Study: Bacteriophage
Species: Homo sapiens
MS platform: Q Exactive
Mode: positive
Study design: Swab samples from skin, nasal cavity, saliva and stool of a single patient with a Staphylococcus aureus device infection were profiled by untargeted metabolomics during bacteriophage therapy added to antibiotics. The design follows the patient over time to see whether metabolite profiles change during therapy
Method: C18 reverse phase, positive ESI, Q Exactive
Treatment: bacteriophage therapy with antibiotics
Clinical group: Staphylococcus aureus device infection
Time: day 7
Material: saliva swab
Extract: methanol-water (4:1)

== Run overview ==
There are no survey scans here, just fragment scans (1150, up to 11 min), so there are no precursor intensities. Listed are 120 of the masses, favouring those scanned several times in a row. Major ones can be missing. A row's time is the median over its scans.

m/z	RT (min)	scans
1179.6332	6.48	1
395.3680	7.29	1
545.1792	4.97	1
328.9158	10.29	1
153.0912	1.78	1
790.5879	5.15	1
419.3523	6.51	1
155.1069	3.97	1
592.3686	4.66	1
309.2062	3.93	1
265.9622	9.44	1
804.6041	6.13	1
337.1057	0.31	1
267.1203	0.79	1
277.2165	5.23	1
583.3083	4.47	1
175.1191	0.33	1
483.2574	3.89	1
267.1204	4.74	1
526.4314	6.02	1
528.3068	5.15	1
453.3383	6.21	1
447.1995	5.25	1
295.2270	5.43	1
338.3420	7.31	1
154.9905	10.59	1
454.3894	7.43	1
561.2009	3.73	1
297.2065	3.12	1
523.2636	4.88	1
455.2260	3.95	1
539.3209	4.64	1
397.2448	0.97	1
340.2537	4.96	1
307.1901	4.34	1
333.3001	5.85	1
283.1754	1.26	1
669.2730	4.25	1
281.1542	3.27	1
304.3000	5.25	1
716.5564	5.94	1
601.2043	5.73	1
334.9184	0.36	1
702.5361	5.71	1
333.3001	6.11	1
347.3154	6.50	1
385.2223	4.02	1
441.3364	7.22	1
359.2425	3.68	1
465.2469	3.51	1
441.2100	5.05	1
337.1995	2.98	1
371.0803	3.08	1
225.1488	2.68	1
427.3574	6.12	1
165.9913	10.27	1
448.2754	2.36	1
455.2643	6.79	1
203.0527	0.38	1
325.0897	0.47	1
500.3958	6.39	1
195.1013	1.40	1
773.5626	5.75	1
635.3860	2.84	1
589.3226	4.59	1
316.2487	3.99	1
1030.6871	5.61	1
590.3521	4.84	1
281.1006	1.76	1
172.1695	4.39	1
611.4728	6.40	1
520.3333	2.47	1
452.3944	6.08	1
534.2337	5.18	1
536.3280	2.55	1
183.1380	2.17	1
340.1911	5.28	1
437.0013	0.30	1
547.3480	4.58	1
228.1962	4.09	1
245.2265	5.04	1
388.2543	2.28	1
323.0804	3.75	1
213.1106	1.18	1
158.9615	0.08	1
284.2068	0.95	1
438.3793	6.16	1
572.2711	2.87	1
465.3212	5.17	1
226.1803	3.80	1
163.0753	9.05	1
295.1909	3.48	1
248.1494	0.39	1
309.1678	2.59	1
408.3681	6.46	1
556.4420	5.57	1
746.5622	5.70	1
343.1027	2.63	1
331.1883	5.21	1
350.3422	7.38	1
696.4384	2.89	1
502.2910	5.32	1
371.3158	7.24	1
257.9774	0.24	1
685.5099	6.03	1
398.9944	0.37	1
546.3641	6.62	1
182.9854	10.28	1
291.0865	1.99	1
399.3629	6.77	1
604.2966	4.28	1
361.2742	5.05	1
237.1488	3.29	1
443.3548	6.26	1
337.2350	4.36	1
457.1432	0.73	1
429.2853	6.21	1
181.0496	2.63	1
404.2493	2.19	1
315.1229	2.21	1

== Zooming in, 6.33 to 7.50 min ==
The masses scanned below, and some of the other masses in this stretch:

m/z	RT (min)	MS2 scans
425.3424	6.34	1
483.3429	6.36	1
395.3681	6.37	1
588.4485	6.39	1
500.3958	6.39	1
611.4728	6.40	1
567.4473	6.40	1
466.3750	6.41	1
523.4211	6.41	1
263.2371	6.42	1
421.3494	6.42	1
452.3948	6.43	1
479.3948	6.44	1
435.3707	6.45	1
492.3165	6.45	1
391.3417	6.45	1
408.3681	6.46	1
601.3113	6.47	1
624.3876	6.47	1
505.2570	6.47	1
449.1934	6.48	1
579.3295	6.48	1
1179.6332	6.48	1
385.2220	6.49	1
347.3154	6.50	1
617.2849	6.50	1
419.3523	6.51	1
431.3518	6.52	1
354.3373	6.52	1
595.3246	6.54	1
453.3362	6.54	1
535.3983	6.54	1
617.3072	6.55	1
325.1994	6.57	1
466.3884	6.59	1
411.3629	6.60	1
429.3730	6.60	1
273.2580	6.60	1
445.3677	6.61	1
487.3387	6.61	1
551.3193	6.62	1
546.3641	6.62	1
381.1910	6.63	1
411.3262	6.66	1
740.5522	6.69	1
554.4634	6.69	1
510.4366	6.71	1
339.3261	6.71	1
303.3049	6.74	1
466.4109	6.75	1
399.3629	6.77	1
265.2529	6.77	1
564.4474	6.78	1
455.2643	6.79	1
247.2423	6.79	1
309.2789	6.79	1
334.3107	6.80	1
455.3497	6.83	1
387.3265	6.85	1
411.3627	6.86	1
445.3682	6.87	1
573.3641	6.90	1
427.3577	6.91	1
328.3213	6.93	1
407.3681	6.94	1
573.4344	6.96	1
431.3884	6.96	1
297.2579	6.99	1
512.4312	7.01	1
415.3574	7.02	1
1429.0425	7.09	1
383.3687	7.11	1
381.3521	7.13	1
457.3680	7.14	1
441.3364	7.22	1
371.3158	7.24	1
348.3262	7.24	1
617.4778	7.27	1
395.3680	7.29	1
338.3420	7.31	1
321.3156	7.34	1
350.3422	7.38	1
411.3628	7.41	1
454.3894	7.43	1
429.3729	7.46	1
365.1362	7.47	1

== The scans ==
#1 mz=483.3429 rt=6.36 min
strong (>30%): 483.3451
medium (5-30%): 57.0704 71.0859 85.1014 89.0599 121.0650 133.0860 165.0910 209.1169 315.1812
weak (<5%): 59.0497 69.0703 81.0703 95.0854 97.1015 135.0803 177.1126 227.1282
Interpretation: Tentative composition C29H48NaO4+. Another ion of the same compound would help confirm this. Estimated probability 0.55.
Annotated peaks:
- 57.0704 C4H9+
- 59.0497 C3H7O+
- 69.0703 C5H9+
- 71.0859 C5H11+
- 81.0703 C6H9+
- 85.1014 C6H13+
- 95.0854 C7H11+
- 97.1015 C7H13+
- 121.0650 C8H9O+
- 135.0803 C9H11O+
- 165.0910 C10H13O2+
- 209.1169 C12H17O3+
- 227.1282 C12H19O4+
- 483.3451 C29H48NaO4+ precursor

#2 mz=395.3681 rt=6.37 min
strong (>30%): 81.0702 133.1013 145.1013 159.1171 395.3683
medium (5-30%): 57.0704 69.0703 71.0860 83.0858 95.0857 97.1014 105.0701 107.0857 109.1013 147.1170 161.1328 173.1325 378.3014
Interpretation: Likely formula C29H50O2 ([M+H-2H2O]+, ion C29H47+). Estimated probability 0.86. Likely class: Steroids and steroid derivatives.
Annotated peaks:
- 57.0704 C4H9+
- 69.0703 C5H9+
- 71.0860 C5H11+
- 81.0702 C6H9+
- 83.0858 C6H11+
- 95.0857 C7H11+
- 97.1014 C7H13+
- 105.0701 C8H9+
- 107.0857 C8H11+
- 109.1013 C8H13+
- 133.1013 C10H13+
- 145.1013 C11H13+
- 147.1170 C11H15+
- 159.1171 C12H15+
- 161.1328 C12H17+
- 173.1325 C13H17+
- 395.3683 C29H47+ precursor

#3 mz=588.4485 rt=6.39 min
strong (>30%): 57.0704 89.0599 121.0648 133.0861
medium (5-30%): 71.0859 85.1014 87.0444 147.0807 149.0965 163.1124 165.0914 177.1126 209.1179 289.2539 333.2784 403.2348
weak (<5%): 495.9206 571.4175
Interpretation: [M+NH4]+ of C32H58O8; a weak lead is CCCCCCCCCCCCc1ccc(OCCOCCOCCOCCOCCOCCOCCO)cc1 or something close to it. Estimated probability 0.52.
Annotated peaks:
- 57.0704 C4H9+
- 71.0859 C5H11+
- 85.1014 C6H13+
- 87.0444 C4H7O2+
- 121.0648 C8H9O+
- 147.0807 C10H11O+
- 149.0965 C10H13O+
- 163.1124 C11H15O+
- 165.0914 C10H13O2+
- 209.1179 C12H17O3+
- 289.2539 C20H33O+
Structure candidates for C32H58O8 [M+NH4]+, most likely first:
- CCCCCCCCCCCCc1ccc(OCCOCCOCCOCCOCCOCCOCCO)cc1 (0.09)
- CCCCCCCCCCC(C)c1ccc(OCCOCCOCCOCCOCCOCCOCCO)cc1 (in silico) (0.03)
- not listed (0.88)

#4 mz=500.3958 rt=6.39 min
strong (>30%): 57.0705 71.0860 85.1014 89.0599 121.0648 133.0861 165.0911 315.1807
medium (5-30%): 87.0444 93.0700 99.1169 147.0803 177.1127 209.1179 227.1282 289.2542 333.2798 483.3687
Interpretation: [M+NH4]+ of C28H50O6; a weak lead is CCCCCCCCCCCCc1ccc(OCCOCCOCCOCCOCCO)cc1 or something close to it. Estimated probability 0.51.
Annotated peaks:
- 57.0705 C4H9+
- 71.0860 C5H11+
- 85.1014 C6H13+
- 87.0444 C4H7O2+
- 93.0700 C7H9+
- 99.1169 C7H15+
- 121.0648 C8H9O+
- 147.0803 C10H11O+
- 165.0911 C10H13O2+
- 209.1179 C12H17O3+
- 227.1282 C12H19O4+
- 315.1807 C16H27O6+
- 483.3687 C28H51O6+
Structure candidates for C28H50O6 [M+NH4]+, most likely first:
- CCCCCCCCCCCCc1ccc(OCCOCCOCCOCCOCCO)cc1 (0.17)
- CCCCCCCCCC(C)(C)c1ccc(OCCOCCOCCOCCOCCO)cc1 (in silico) (0.05)
- not listed (0.78)

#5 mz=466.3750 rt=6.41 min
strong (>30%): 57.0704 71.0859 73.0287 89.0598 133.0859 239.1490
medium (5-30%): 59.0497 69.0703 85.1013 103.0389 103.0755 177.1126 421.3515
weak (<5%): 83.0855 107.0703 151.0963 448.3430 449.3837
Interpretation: Likely formula C24H48O7 ([M+NH4]+, ion C24H52NO7+). Estimated probability 0.89.
Annotated peaks:
- 57.0704 C4H9+
- 59.0497 C3H7O+
- 69.0703 C5H9+
- 71.0859 C5H11+
- 73.0287 C3H5O2+
- 83.0855 C6H11+
- 85.1013 C6H13+
- 103.0389 C4H7O3+
- 103.0755 C5H11O2+
- 107.0703 C4H11O3+
- 151.0963 C6H15O4+
- 239.1490 C10H23O6+
- 421.3515 C23H49O6+
Structure candidates for C24H48O7 [M+NH4]+, most likely first:
- CCCCCCCCCCCCCC(=O)OCCOCCOCCOCCOCCO (0.07)
- CCCCCCCCCCCCCOCCOCCOCCOCCOCCOC=O (in silico) (0.07)
- CCCCCCCCCCCCOCCOCCOCCOCCOCCOC(C)=O (0.04)
- not listed (0.82)

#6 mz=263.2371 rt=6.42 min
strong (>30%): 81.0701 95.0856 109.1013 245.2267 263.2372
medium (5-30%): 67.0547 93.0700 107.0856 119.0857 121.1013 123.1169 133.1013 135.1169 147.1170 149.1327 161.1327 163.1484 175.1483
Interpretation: Composition C18H31O+; not identified further. Estimated probability 1.00. Likely class: Fatty Acyls.
Annotated peaks:
- 67.0547 C5H7+
- 81.0701 C6H9+
- 93.0700 C7H9+
- 95.0856 C7H11+
- 107.0856 C8H11+
- 109.1013 C8H13+
- 119.0857 C9H11+
- 121.1013 C9H13+
- 123.1169 C9H15+
- 133.1013 C10H13+
- 135.1169 C10H15+
- 147.1170 C11H15+
- 149.1327 C11H17+
- 161.1327 C12H17+
- 163.1484 C12H19+
- 175.1483 C13H19+
- 245.2267 C18H29+
- 263.2372 C18H31O+ precursor

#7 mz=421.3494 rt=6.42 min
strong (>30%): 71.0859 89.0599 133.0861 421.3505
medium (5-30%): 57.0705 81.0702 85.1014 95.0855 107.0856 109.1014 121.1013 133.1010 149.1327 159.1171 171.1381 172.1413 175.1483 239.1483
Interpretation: Small ions: 171.1381 C10H19O2+, 159.1171 C12H15+, 149.1327 C11H17+, 133.1010 C10H13+, 133.0861 C6H13O3+, 121.1013 C9H13+, 109.1014 C8H13+, 107.0856 C8H11+, 95.0855 C7H11+, 89.0599 C4H9O2+, 85.1014 C6H13+, 81.0702 C6H9+, 71.0859 C5H11+, 57.0705 C4H9+. Formula: undetermined. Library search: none.

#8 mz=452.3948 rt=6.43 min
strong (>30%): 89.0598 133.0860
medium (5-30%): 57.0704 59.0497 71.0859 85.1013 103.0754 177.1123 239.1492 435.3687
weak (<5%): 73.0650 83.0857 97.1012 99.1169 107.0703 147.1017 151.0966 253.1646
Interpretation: [M+NH4]+ of C24H50O6; a weak lead is CCCCCCCCCCCCCCOCCOCCOCCOCCOCCO or something close to it. Estimated probability 0.54. Likely class: Organooxygen compounds.
Annotated peaks:
- 57.0704 C4H9+
- 59.0497 C3H7O+
- 71.0859 C5H11+
- 85.1013 C6H13+
- 97.1012 C7H13+
- 103.0754 C5H11O2+
- 151.0966 C6H15O4+
- 239.1492 C10H23O6+
- 435.3687 C24H51O6+

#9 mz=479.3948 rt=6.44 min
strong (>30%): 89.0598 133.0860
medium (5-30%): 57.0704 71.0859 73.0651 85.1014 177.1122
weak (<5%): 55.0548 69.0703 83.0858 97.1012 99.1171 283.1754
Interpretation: [M+H]+ of C26H54O7; a weak lead is 3,6,9,12,15,18-Hexaoxadotriacontan-1-ol, CCCCCCCCCCCCCCOCCOCCOCCOCCOCCOCCO or something close to it. Estimated probability 0.67.
Annotated peaks:
- 57.0704 C4H9+
- 71.0859 C5H11+
- 73.0651 C4H9O+
- 83.0858 C6H11+
- 85.1014 C6H13+
- 97.1012 C7H13+

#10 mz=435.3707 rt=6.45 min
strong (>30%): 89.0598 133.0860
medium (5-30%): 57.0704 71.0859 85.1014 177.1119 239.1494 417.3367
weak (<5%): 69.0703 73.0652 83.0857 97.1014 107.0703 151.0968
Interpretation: [M+H]+ of C24H50O6; a weak lead is CCCCCCCCCCCCCCOCCOCCOCCOCCOCCO or something close to it. Estimated probability 0.54. Likely class: Organooxygen compounds.
Annotated peaks:
- 57.0704 C4H9+
- 71.0859 C5H11+
- 85.1014 C6H13+
- 97.1014 C7H13+
- 239.1494 C10H23O6+

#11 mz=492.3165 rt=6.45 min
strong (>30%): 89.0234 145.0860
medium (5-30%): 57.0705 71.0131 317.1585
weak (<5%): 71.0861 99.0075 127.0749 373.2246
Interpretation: Likely formula C24H42O9 ([M+NH4]+, ion C24H46NO9+). Estimated probability 0.75.
Annotated peaks:
- 57.0705 C4H9+
- 71.0131 C3H3O2+
- 89.0234 C3H5O3+
- 99.0075 C4H3O3+
- 145.0860 C7H13O3+

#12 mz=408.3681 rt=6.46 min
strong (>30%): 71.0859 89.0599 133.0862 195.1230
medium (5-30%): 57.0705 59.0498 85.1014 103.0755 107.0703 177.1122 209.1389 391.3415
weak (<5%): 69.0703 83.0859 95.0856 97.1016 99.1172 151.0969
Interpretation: [M+NH4]+ of C22H46O5; a weak lead is 2-[2-[2-(2-tetradecoxyethoxy)ethoxy]ethoxy]ethanol, CCCCCCCCCCCCCCOCCOCCOCCOCCO or something close to it. Estimated probability 0.68. Likely class: Organooxygen compounds.
Annotated peaks:
- 57.0705 C4H9+
- 59.0498 C3H7O+
- 71.0859 C5H11+
- 83.0859 C6H11+
- 85.1014 C6H13+
- 103.0755 C5H11O2+
- 107.0703 C4H11O3+
- 195.1230 C8H19O5+
- 209.1389 C9H21O5+
- 391.3415 C22H47O5+

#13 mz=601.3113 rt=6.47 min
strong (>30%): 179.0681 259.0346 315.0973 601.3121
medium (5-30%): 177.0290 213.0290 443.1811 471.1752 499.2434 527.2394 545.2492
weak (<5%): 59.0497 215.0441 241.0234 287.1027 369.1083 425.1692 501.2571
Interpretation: Likely formula C28H51O10P ([M+Na]+, ion C28H51NaO10P+). Estimated probability 0.82.
Annotated peaks:
- 177.0290 C4H11NaO4P+
- 179.0681 C8H12NaO3+
- 213.0290 C7H11NaO4P+
- 215.0441 C7H13NaO4P+
- 241.0234 C8H11NaO5P+
- 259.0346 C8H13NaO6P+
- 287.1027 C11H21NaO5P+
- 315.0973 C12H21NaO6P+
- 369.1083 C15H23NaO7P+
- 425.1692 C19H31NaO7P+
- 443.1811 C19H33NaO8P+
- 471.1752 C20H33NaO9P+
- 499.2434 C23H41NaO8P+
- 527.2394 C24H41NaO9P+
- 545.2492 C24H43NaO10P+
- 601.3121 C28H51NaO10P+ precursor

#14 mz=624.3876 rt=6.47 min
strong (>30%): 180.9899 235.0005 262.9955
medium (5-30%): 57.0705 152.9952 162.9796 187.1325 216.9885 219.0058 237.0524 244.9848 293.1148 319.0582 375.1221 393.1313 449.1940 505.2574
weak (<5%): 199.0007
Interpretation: Tentative composition C30H59NO10P+. Estimated probability 0.67.
Annotated peaks:
- 57.0705 C4H9+
- 152.9952 C3H6O5P+
- 162.9796 C4H4O5P+
- 180.9899 C4H6O6P+
- 187.1325 C10H19O3+
- 199.0007 C4H8O7P+
- 219.0058 C7H8O6P+
- 235.0005 C7H8O7P+
- 237.0524 C8H14O6P+
- 244.9848 C8H6O7P+
- 262.9955 C8H8O8P+
- 293.1148 C12H22O6P+
- 319.0582 C12H16O8P+

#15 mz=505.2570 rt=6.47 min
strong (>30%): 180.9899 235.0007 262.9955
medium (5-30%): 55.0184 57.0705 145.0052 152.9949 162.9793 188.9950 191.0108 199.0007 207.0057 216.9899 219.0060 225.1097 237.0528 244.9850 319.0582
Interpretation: Tentative formulas, best first: C24H42O9P+, score 0.73; C26H42KO7+, score 0.12. The first would be C24H41O9P as [M+H]+. Under C24H42O9P+: assigned ions: 319.0582 C12H16O8P+, 262.9955 C8H8O8P+, 244.9850 C8H6O7P+, 237.0528 C8H14O6P+, 235.0007 C7H8O7P+, 219.0060 C7H8O6P+, 216.9899 C7H6O6P+, 207.0057 C6H8O6P+, 199.0007 C4H8O7P+, 191.0108 C6H8O5P+, 188.9950 C6H6O5P+, 180.9899 C4H6O6P+, 162.9793 C4H4O5P+, 152.9949 C3H6O5P+, 145.0052 C5H6O3P+, 57.0705 C4H9+, 55.0184 C3H3O+. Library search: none.

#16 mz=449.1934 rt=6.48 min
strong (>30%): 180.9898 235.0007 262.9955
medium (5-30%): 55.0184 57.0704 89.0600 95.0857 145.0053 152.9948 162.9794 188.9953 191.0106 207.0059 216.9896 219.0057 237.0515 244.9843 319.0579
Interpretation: Small ions: 95.0857 C7H11+, 89.0600 C4H9O2+, 57.0704 C4H9+, 55.0184 C3H3O+. Tentative formulas, best first: C20H34O9P+, score 0.40; C25H30NaO6+, score 0.13. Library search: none.

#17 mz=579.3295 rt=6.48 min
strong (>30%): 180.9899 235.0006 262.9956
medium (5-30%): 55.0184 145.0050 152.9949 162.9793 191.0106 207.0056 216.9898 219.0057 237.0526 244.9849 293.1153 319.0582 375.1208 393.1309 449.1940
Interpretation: Appears at about the same time as scan 13, and together they fit one molecule, C28H51O10P, as [M+Na]+ there and [M+H]+ here. The ion is then C28H52O10P+.
Annotated peaks:
- 55.0184 C3H3O+
- 145.0050 C5H6O3P+
- 152.9949 C3H6O5P+
- 162.9793 C4H4O5P+
- 180.9899 C4H6O6P+
- 191.0106 C6H8O5P+
- 207.0056 C6H8O6P+
- 216.9898 C7H6O6P+
- 219.0057 C7H8O6P+
- 235.0006 C7H8O7P+
- 237.0526 C8H14O6P+
- 244.9849 C8H6O7P+
- 262.9956 C8H8O8P+
- 293.1153 C12H22O6P+
- 393.1309 C16H26O9P+
- 449.1940 C20H34O9P+

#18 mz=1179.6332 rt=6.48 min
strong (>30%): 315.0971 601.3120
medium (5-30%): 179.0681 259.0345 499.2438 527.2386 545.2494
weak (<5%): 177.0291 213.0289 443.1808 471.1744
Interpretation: Comes out with scan 13, and the two masses fit one molecule, C28H51O10P, as [M+Na]+ there and [2M+Na]+ here. That would make the ion C56H102NaO20P2+.

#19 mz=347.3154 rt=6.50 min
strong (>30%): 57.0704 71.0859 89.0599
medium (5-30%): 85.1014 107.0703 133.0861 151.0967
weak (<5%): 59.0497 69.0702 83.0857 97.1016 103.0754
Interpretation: [M+H]+ of C20H42O4; probably 2-[2-(2-tetradecoxyethoxy)ethoxy]ethanol, CCCCCCCCCCCCCCOCCOCCOCCO or a near isomer. Estimated probability 0.71. Likely class: Organooxygen compounds.
Annotated peaks:
- 57.0704 C4H9+
- 59.0497 C3H7O+
- 71.0859 C5H11+
- 85.1014 C6H13+
- 107.0703 C4H11O3+
- 151.0967 C6H15O4+

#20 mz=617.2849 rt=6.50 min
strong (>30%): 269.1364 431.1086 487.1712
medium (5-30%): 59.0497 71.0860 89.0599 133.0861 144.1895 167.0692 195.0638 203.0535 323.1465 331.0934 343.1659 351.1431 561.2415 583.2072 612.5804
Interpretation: Elutes with scan 13, and the two masses fit one molecule, C28H51O10P, as [M+Na]+ there and [M+K]+ here. Going by this scan only: Small ions: 133.0861 C6H13O3+, 89.0599 C4H9O2+, 71.0860 C5H11+, 59.0497 C3H7O+. Formula: undetermined. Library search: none.

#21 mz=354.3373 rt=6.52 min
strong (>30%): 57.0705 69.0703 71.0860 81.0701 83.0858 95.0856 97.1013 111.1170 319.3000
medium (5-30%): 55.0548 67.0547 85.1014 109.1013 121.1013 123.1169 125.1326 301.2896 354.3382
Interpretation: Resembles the [M+H]+ spectrum of FA 22:1 amide (m/z 338.3417); the precursor differs by +O. Likely C22H43NO2, observed as [M+H]+. Likely change: an extra oxygen (hydroxylated or oxidized form). The link is tentative.
Annotated peaks:
- 55.0548 C4H7+
- 57.0705 C4H9+
- 67.0547 C5H7+
- 69.0703 C5H9+
- 71.0860 C5H11+
- 81.0701 C6H9+
- 83.0858 C6H11+
- 85.1014 C6H13+
- 95.0856 C7H11+
- 97.1013 C7H13+
- 109.1013 C8H13+
- 111.1170 C8H15+
- 121.1013 C9H13+
- 123.1169 C9H15+
- 125.1326 C9H17+
- 319.3000 C22H39O+
- 354.3382 C22H44NO2+ precursor

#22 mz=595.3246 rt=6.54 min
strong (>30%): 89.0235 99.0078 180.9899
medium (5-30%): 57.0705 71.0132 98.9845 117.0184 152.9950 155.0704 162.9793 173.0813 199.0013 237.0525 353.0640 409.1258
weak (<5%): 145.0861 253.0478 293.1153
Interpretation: Tentative composition C28H52O11P+. Estimated probability 0.65.
Annotated peaks:
- 57.0705 C4H9+
- 71.0132 C3H3O2+
- 89.0235 C3H5O3+
- 98.9845 H4O4P+
- 99.0078 C4H3O3+
- 117.0184 C4H5O4+
- 145.0861 C7H13O3+
- 152.9950 C3H6O5P+
- 155.0704 C8H11O3+
- 162.9793 C4H4O5P+
- 173.0813 C8H13O4+
- 180.9899 C4H6O6P+
- 199.0013 C4H8O7P+
- 237.0525 C8H14O6P+
- 253.0478 C8H14O7P+
- 353.0640 C12H18O10P+
- 409.1258 C16H26O10P+

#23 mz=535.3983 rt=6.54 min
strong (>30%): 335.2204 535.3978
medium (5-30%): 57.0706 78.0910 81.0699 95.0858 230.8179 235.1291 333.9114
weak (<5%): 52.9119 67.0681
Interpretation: Small ions: 95.0858 C7H11+, 81.0699 C6H9+. Formula: undetermined. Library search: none.

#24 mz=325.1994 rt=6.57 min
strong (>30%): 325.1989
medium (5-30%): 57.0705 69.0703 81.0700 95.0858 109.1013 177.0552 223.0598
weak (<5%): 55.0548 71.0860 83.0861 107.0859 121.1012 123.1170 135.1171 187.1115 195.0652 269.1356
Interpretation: Small ions: 135.1171 C10H15+, 123.1170 C9H15+, 121.1012 C9H13+, 109.1013 C8H13+, 107.0859 C8H11+, 95.0858 C7H11+, 83.0861 C6H11+, 81.0700 C6H9+, 71.0860 C5H11+, 69.0703 C5H9+, 57.0705 C4H9+, 55.0548 C4H7+. Formula: undetermined. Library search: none.

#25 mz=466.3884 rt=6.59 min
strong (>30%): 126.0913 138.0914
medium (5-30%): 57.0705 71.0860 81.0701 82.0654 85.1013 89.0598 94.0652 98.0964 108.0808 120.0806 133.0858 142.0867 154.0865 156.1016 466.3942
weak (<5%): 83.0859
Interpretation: Level 4: C28H52NO4+.
Annotated peaks:
- 57.0705 C4H9+
- 71.0860 C5H11+
- 81.0701 C6H9+
- 82.0654 C5H8N+
- 83.0859 C6H11+
- 85.1013 C6H13+
- 94.0652 C6H8N+
- 98.0964 C6H12N+
- 108.0808 C7H10N+
- 120.0806 C8H10N+
- 126.0913 C7H12NO+
- 138.0914 C8H12NO+
- 142.0867 C7H12NO2+
- 154.0865 C8H12NO2+
- 156.1016 C8H14NO2+
- 466.3942 C28H52NO4+ precursor

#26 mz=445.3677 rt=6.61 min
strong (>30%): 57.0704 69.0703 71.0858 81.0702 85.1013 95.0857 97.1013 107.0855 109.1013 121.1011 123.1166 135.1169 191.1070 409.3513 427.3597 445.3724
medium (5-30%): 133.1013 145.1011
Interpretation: Likely formula C29H48O3 ([M+H]+, ion C29H49O3+). Estimated probability 0.73.
Annotated peaks:
- 57.0704 C4H9+
- 69.0703 C5H9+
- 71.0858 C5H11+
- 81.0702 C6H9+
- 85.1013 C6H13+
- 95.0857 C7H11+
- 97.1013 C7H13+
- 107.0855 C8H11+
- 109.1013 C8H13+
- 121.1011 C9H13+
- 123.1166 C9H15+
- 133.1013 C10H13+
- 135.1169 C10H15+
- 145.1011 C11H13+
- 191.1070 C12H15O2+
- 445.3724 C29H49O3+ precursor

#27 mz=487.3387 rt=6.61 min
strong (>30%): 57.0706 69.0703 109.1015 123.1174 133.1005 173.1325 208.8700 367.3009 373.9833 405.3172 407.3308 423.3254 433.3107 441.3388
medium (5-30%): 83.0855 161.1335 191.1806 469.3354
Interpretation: Small ions: 173.1325 C13H17+, 123.1174 C9H15+, 109.1015 C8H13+, 83.0855 C6H11+, 69.0703 C5H9+. Formula: undetermined. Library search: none.

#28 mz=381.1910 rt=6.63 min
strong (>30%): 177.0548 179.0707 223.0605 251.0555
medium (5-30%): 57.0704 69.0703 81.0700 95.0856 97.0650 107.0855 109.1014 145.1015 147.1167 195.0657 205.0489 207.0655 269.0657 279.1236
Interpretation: Tentative composition C20H29O7+. Estimated probability 0.59.
Annotated peaks:
- 57.0704 C4H9+
- 69.0703 C5H9+
- 81.0700 C6H9+
- 95.0856 C7H11+
- 97.0650 C6H9O+
- 107.0855 C8H11+
- 109.1014 C8H13+
- 145.1015 C11H13+
- 147.1167 C11H15+
- 177.0548 C10H9O3+
- 179.0707 C10H11O3+
- 195.0657 C10H11O4+
- 205.0489 C11H9O4+
- 207.0655 C11H11O4+
- 223.0605 C11H11O5+
- 251.0555 C12H11O6+
- 269.0657 C12H13O7+
- 279.1236 C15H19O5+

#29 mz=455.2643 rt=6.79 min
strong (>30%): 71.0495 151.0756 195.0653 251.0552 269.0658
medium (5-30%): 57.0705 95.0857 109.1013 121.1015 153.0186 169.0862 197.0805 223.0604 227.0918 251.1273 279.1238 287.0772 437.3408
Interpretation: Tentative formulas, best first: C24H39O8+, score 0.75. Under C24H39O8+: assigned ions: 287.0772 C12H15O8+, 279.1238 C15H19O5+, 269.0658 C12H13O7+, 251.1273 C14H19O4+, 227.0918 C11H15O5+, 223.0604 C11H11O5+, 197.0805 C10H13O4+, 195.0653 C10H11O4+, 169.0862 C9H13O3+, 153.0186 C7H5O4+, 151.0756 C9H11O2+, 121.1015 C9H13+, 109.1013 C8H13+, 95.0857 C7H11+, 71.0495 C4H7O+, 57.0705 C4H9+. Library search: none.

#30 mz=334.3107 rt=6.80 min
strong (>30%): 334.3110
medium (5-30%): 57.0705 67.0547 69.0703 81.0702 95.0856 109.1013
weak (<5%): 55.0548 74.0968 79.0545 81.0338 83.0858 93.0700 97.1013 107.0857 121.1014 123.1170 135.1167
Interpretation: Composition C22H40NO+; not identified further. Estimated probability 1.00. Likely class: Fatty Acyls.
Annotated peaks:
- 55.0548 C4H7+
- 57.0705 C4H9+
- 67.0547 C5H7+
- 69.0703 C5H9+
- 74.0968 C4H12N+
- 79.0545 C6H7+
- 81.0338 C5H5O+
- 81.0702 C6H9+
- 83.0858 C6H11+
- 93.0700 C7H9+
- 95.0856 C7H11+
- 97.1013 C7H13+
- 107.0857 C8H11+
- 109.1013 C8H13+
- 121.1014 C9H13+
- 123.1170 C9H15+
- 135.1167 C10H15+
- 334.3110 C22H40NO+ precursor

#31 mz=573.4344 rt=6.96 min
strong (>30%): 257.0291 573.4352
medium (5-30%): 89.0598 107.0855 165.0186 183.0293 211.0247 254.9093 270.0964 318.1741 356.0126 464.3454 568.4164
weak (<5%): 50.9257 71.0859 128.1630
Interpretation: Tentative composition C30H62NaO8+. Another ion of the same compound would help confirm this.

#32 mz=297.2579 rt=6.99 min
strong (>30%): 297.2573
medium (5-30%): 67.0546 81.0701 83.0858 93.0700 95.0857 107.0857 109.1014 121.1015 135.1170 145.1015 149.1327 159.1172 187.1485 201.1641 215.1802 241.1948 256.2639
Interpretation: Composition C22H33+; not identified further. Estimated probability 0.91.
Annotated peaks:
- 67.0546 C5H7+
- 81.0701 C6H9+
- 83.0858 C6H11+
- 93.0700 C7H9+
- 95.0857 C7H11+
- 107.0857 C8H11+
- 109.1014 C8H13+
- 121.1015 C9H13+
- 135.1170 C10H15+
- 145.1015 C11H13+
- 149.1327 C11H17+
- 159.1172 C12H15+
- 187.1485 C14H19+
- 201.1641 C15H21+
- 215.1802 C16H23+
- 241.1948 C18H25+
- 297.2573 C22H33+ precursor

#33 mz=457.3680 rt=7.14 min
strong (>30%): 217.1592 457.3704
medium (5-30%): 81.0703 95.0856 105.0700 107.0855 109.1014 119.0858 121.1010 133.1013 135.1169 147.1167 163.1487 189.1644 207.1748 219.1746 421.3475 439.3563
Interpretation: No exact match. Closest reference: Protopanaxadiol, CC(C)=CCCC(C)(O)C1CCC2(C)C1C(O)CC1C3(C)CCC(O)C(C)(C)C3CCC12C ([M+H-H2O]+ 443.3884), shifted by +13.9793 (+O -H2). That gives C30H49O3+. The formula is firmer than the structure.
Annotated peaks:
- 81.0703 C6H9+
- 95.0856 C7H11+
- 105.0700 C8H9+
- 107.0855 C8H11+
- 109.1014 C8H13+
- 119.0858 C9H11+
- 121.1010 C9H13+
- 133.1013 C10H13+
- 135.1169 C10H15+
- 147.1167 C11H15+
- 163.1487 C12H19+
- 189.1644 C14H21+
- 207.1748 C14H23O+
- 217.1592 C15H21O+
- 219.1746 C15H23O+
- 421.3475 C30H45O+
- 439.3563 C30H47O2+
- 457.3704 C30H49O3+ precursor

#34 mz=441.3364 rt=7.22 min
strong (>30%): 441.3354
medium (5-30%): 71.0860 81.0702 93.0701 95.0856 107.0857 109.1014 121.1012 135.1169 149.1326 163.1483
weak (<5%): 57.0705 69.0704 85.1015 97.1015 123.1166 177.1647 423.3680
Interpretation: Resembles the [M+H-H2O]+ spectrum of Katonic acid (CC1(C(=O)O)CCC2(C)CCC3(C)C(=CCC4C5(C)CCC(O)C(C)(C)C5CCC43C)C2C1, m/z 439.3571); the precursor differs by +O -CH2. That gives C29H45O3+. The scaffold is a hypothesis.
Annotated peaks:
- 57.0705 C4H9+
- 69.0704 C5H9+
- 81.0702 C6H9+
- 93.0701 C7H9+
- 95.0856 C7H11+
- 97.1015 C7H13+
- 107.0857 C8H11+
- 109.1014 C8H13+
- 121.1012 C9H13+
- 123.1166 C9H15+
- 135.1169 C10H15+
- 149.1326 C11H17+
- 163.1483 C12H19+
- 177.1647 C13H21+
- 441.3354 C29H45O3+ precursor

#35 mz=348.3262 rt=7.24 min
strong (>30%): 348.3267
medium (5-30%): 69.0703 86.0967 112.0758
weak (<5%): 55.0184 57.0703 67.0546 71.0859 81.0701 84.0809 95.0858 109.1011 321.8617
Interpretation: Composition C23H42NO+; not identified further. Estimated probability 1.00.
Annotated peaks:
- 55.0184 C3H3O+
- 57.0703 C4H9+
- 67.0546 C5H7+
- 69.0703 C5H9+
- 71.0859 C5H11+
- 81.0701 C6H9+
- 84.0809 C5H10N+
- 86.0967 C5H12N+
- 95.0858 C7H11+
- 109.1011 C8H13+
- 112.0758 C6H10NO+
- 348.3267 C23H42NO+ precursor

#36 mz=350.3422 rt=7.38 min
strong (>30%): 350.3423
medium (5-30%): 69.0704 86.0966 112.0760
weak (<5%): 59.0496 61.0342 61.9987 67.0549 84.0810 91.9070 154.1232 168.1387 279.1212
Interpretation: Likely formula C23H43NO ([M+H]+, ion C23H44NO+). Estimated probability 0.88. Likely class: Piperidines.
Annotated peaks:
- 59.0496 C3H7O+
- 67.0549 C5H7+
- 69.0704 C5H9+
- 84.0810 C5H10N+
- 86.0966 C5H12N+
- 112.0760 C6H10NO+
- 154.1232 C9H16NO+
- 168.1387 C10H18NO+
- 350.3423 C23H44NO+ precursor

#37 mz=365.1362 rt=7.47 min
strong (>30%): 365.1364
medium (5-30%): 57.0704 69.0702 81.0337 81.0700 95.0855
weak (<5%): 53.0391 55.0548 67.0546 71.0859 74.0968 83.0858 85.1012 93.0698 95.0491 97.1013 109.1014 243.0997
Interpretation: Tentative composition C20H22NaO5+. Estimated probability 0.73.
Annotated peaks:
- 53.0391 C4H5+
- 55.0548 C4H7+
- 57.0704 C4H9+
- 67.0546 C5H7+
- 69.0702 C5H9+
- 71.0859 C5H11+
- 81.0337 C5H5O+
- 81.0700 C6H9+
- 83.0858 C6H11+
- 85.1012 C6H13+
- 93.0698 C7H9+
- 95.0491 C6H7O+
- 95.0855 C7H11+
- 97.1013 C7H13+
- 109.1014 C8H13+
- 243.0997 C13H16NaO3+
- 365.1364 C20H22NaO5+ precursor

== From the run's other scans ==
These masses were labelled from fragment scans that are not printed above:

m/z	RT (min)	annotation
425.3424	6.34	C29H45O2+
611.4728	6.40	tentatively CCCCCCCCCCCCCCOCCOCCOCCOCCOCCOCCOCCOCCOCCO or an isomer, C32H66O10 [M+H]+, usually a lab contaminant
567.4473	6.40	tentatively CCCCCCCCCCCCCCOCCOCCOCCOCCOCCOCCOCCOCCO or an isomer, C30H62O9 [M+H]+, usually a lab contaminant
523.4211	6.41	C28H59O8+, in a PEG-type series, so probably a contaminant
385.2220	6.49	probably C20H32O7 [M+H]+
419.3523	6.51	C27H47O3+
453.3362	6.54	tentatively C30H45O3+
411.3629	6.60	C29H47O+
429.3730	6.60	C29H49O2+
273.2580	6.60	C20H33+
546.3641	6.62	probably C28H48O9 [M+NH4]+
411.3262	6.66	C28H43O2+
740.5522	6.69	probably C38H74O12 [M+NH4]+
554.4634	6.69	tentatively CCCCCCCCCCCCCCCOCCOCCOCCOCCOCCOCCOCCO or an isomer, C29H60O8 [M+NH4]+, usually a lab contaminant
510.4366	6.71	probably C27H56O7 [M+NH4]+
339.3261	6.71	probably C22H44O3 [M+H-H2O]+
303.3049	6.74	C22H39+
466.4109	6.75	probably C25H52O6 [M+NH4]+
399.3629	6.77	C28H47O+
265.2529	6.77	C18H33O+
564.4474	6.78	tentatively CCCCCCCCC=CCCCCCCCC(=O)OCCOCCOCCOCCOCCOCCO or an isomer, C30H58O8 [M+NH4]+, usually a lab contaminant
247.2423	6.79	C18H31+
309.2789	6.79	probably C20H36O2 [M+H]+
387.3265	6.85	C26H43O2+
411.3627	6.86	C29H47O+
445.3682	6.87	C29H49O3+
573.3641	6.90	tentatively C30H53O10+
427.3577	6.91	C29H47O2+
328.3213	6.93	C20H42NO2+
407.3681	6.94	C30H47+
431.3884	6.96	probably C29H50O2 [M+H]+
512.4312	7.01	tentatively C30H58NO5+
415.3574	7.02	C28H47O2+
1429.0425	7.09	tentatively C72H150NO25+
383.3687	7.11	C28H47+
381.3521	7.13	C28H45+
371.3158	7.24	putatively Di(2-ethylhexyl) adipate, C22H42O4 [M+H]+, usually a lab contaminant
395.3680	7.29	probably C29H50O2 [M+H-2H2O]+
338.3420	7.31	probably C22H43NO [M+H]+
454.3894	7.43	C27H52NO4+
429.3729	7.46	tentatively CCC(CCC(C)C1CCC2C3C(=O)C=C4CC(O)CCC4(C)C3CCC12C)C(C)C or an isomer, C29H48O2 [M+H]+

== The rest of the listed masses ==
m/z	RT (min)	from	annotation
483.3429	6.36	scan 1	tentatively C29H48NaO4+
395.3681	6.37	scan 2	probably C29H50O2 [M+H-2H2O]+
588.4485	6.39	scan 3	tentatively CCCCCCCCCCCCc1ccc(OCCOCCOCCOCCOCCOCCOCCO)cc1 or an isomer, C32H58O8 [M+NH4]+, usually a lab contaminant
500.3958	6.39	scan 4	tentatively CCCCCCCCCCCCc1ccc(OCCOCCOCCOCCOCCO)cc1 or an isomer, C28H50O6 [M+NH4]+, usually a lab contaminant
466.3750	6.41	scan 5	probably C24H48O7 [M+NH4]+
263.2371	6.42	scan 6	C18H31O+
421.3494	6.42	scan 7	not assigned
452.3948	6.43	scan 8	tentatively CCCCCCCCCCCCCCOCCOCCOCCOCCOCCO or an isomer, C24H50O6 [M+NH4]+, usually a lab contaminant
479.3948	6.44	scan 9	tentatively 3,6,9,12,15,18-Hexaoxadotriacontan-1-ol or an isomer, C26H54O7 [M+H]+, usually a lab contaminant
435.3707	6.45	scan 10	tentatively CCCCCCCCCCCCCCOCCOCCOCCOCCOCCO or an isomer, C24H50O6 [M+H]+, usually a lab contaminant
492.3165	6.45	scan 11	probably C24H42O9 [M+NH4]+
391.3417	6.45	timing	probably [M+H]+ of the molecule that gives 408.3681 (C22H46O5), usually a lab contaminant
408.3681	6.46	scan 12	tentatively 2-[2-[2-(2-tetradecoxyethoxy)ethoxy]ethoxy]ethanol or an isomer, C22H46O5 [M+NH4]+, usually a lab contaminant
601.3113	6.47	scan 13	probably C28H51O10P [M+Na]+
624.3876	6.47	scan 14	tentatively C30H59NO10P+
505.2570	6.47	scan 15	not assigned
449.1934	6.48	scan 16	not assigned
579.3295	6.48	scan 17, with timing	probably [M+H]+ of the molecule that gives 601.3113 (C28H51O10P)
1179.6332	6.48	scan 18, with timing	probably [2M+Na]+ of the molecule that gives 601.3113 (C28H51O10P)
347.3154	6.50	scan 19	likely 2-[2-(2-tetradecoxyethoxy)ethoxy]ethanol or an isomer, C20H42O4 [M+H]+, usually a lab contaminant
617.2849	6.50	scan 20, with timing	probably [M+K]+ of the molecule that gives 601.3113 (C28H51O10P)
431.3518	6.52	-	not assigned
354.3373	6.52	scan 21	probably C22H43NO2 [M+H]+
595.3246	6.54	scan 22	tentatively C28H52O11P+
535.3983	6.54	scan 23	not assigned
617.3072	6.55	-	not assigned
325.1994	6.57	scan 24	not assigned
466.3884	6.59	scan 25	C28H52NO4+
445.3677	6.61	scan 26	probably C29H48O3 [M+H]+
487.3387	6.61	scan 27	not assigned
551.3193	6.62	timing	probably [M+Na]+ of the molecule that gives 546.3641 (C28H48O9)
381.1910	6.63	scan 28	tentatively C20H29O7+
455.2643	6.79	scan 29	not assigned
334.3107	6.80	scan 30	C22H40NO+
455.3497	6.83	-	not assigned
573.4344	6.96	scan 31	tentatively C30H62NaO8+
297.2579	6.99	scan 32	C22H33+
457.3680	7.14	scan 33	C30H49O3+
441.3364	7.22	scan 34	C29H45O3+
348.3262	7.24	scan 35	C23H42NO+
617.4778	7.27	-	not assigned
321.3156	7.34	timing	probably [M+H-NH3]+ of the molecule that gives 338.3420 (C22H43NO)
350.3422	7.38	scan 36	probably C23H43NO [M+H]+
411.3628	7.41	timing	probably [M+H-H2O]+ of the molecule that gives 429.3729 (C29H48O2)
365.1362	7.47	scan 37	tentatively C20H22NaO5+

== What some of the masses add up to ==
- At 6.46 min, 2 masses probably come from one molecule, tentatively 2-[2-[2-(2-tetradecoxyethoxy)ethoxy]ethoxy]ethanol or an isomer (C22H46O5), usually a lab contaminant: 408.3681 [M+NH4]+ and 391.3417 [M+H]+.
- At 6.47 min, 4 masses probably come from one molecule, C28H51O10P: 601.3113 [M+Na]+, 579.3295 [M+H]+, 617.2849 [M+K]+ and 1179.6332 [2M+Na]+.
- At 6.62 min, 2 masses probably come from one molecule, C28H48O9: 546.3641 [M+NH4]+ and 551.3193 [M+Na]+.
- At 7.31 min, 2 masses probably come from one molecule, C22H43NO: 338.3420 [M+H]+ and 321.3156 [M+H-NH3]+.
- At 7.46 min, 2 masses probably come from one molecule, tentatively CCC(CCC(C)C1CCC2C3C(=O)C=C4CC(O)CCC4(C)C3CCC12C)C(C)C or an isomer (C29H48O2): 429.3729 [M+H]+ and 411.3628 [M+H-H2O]+.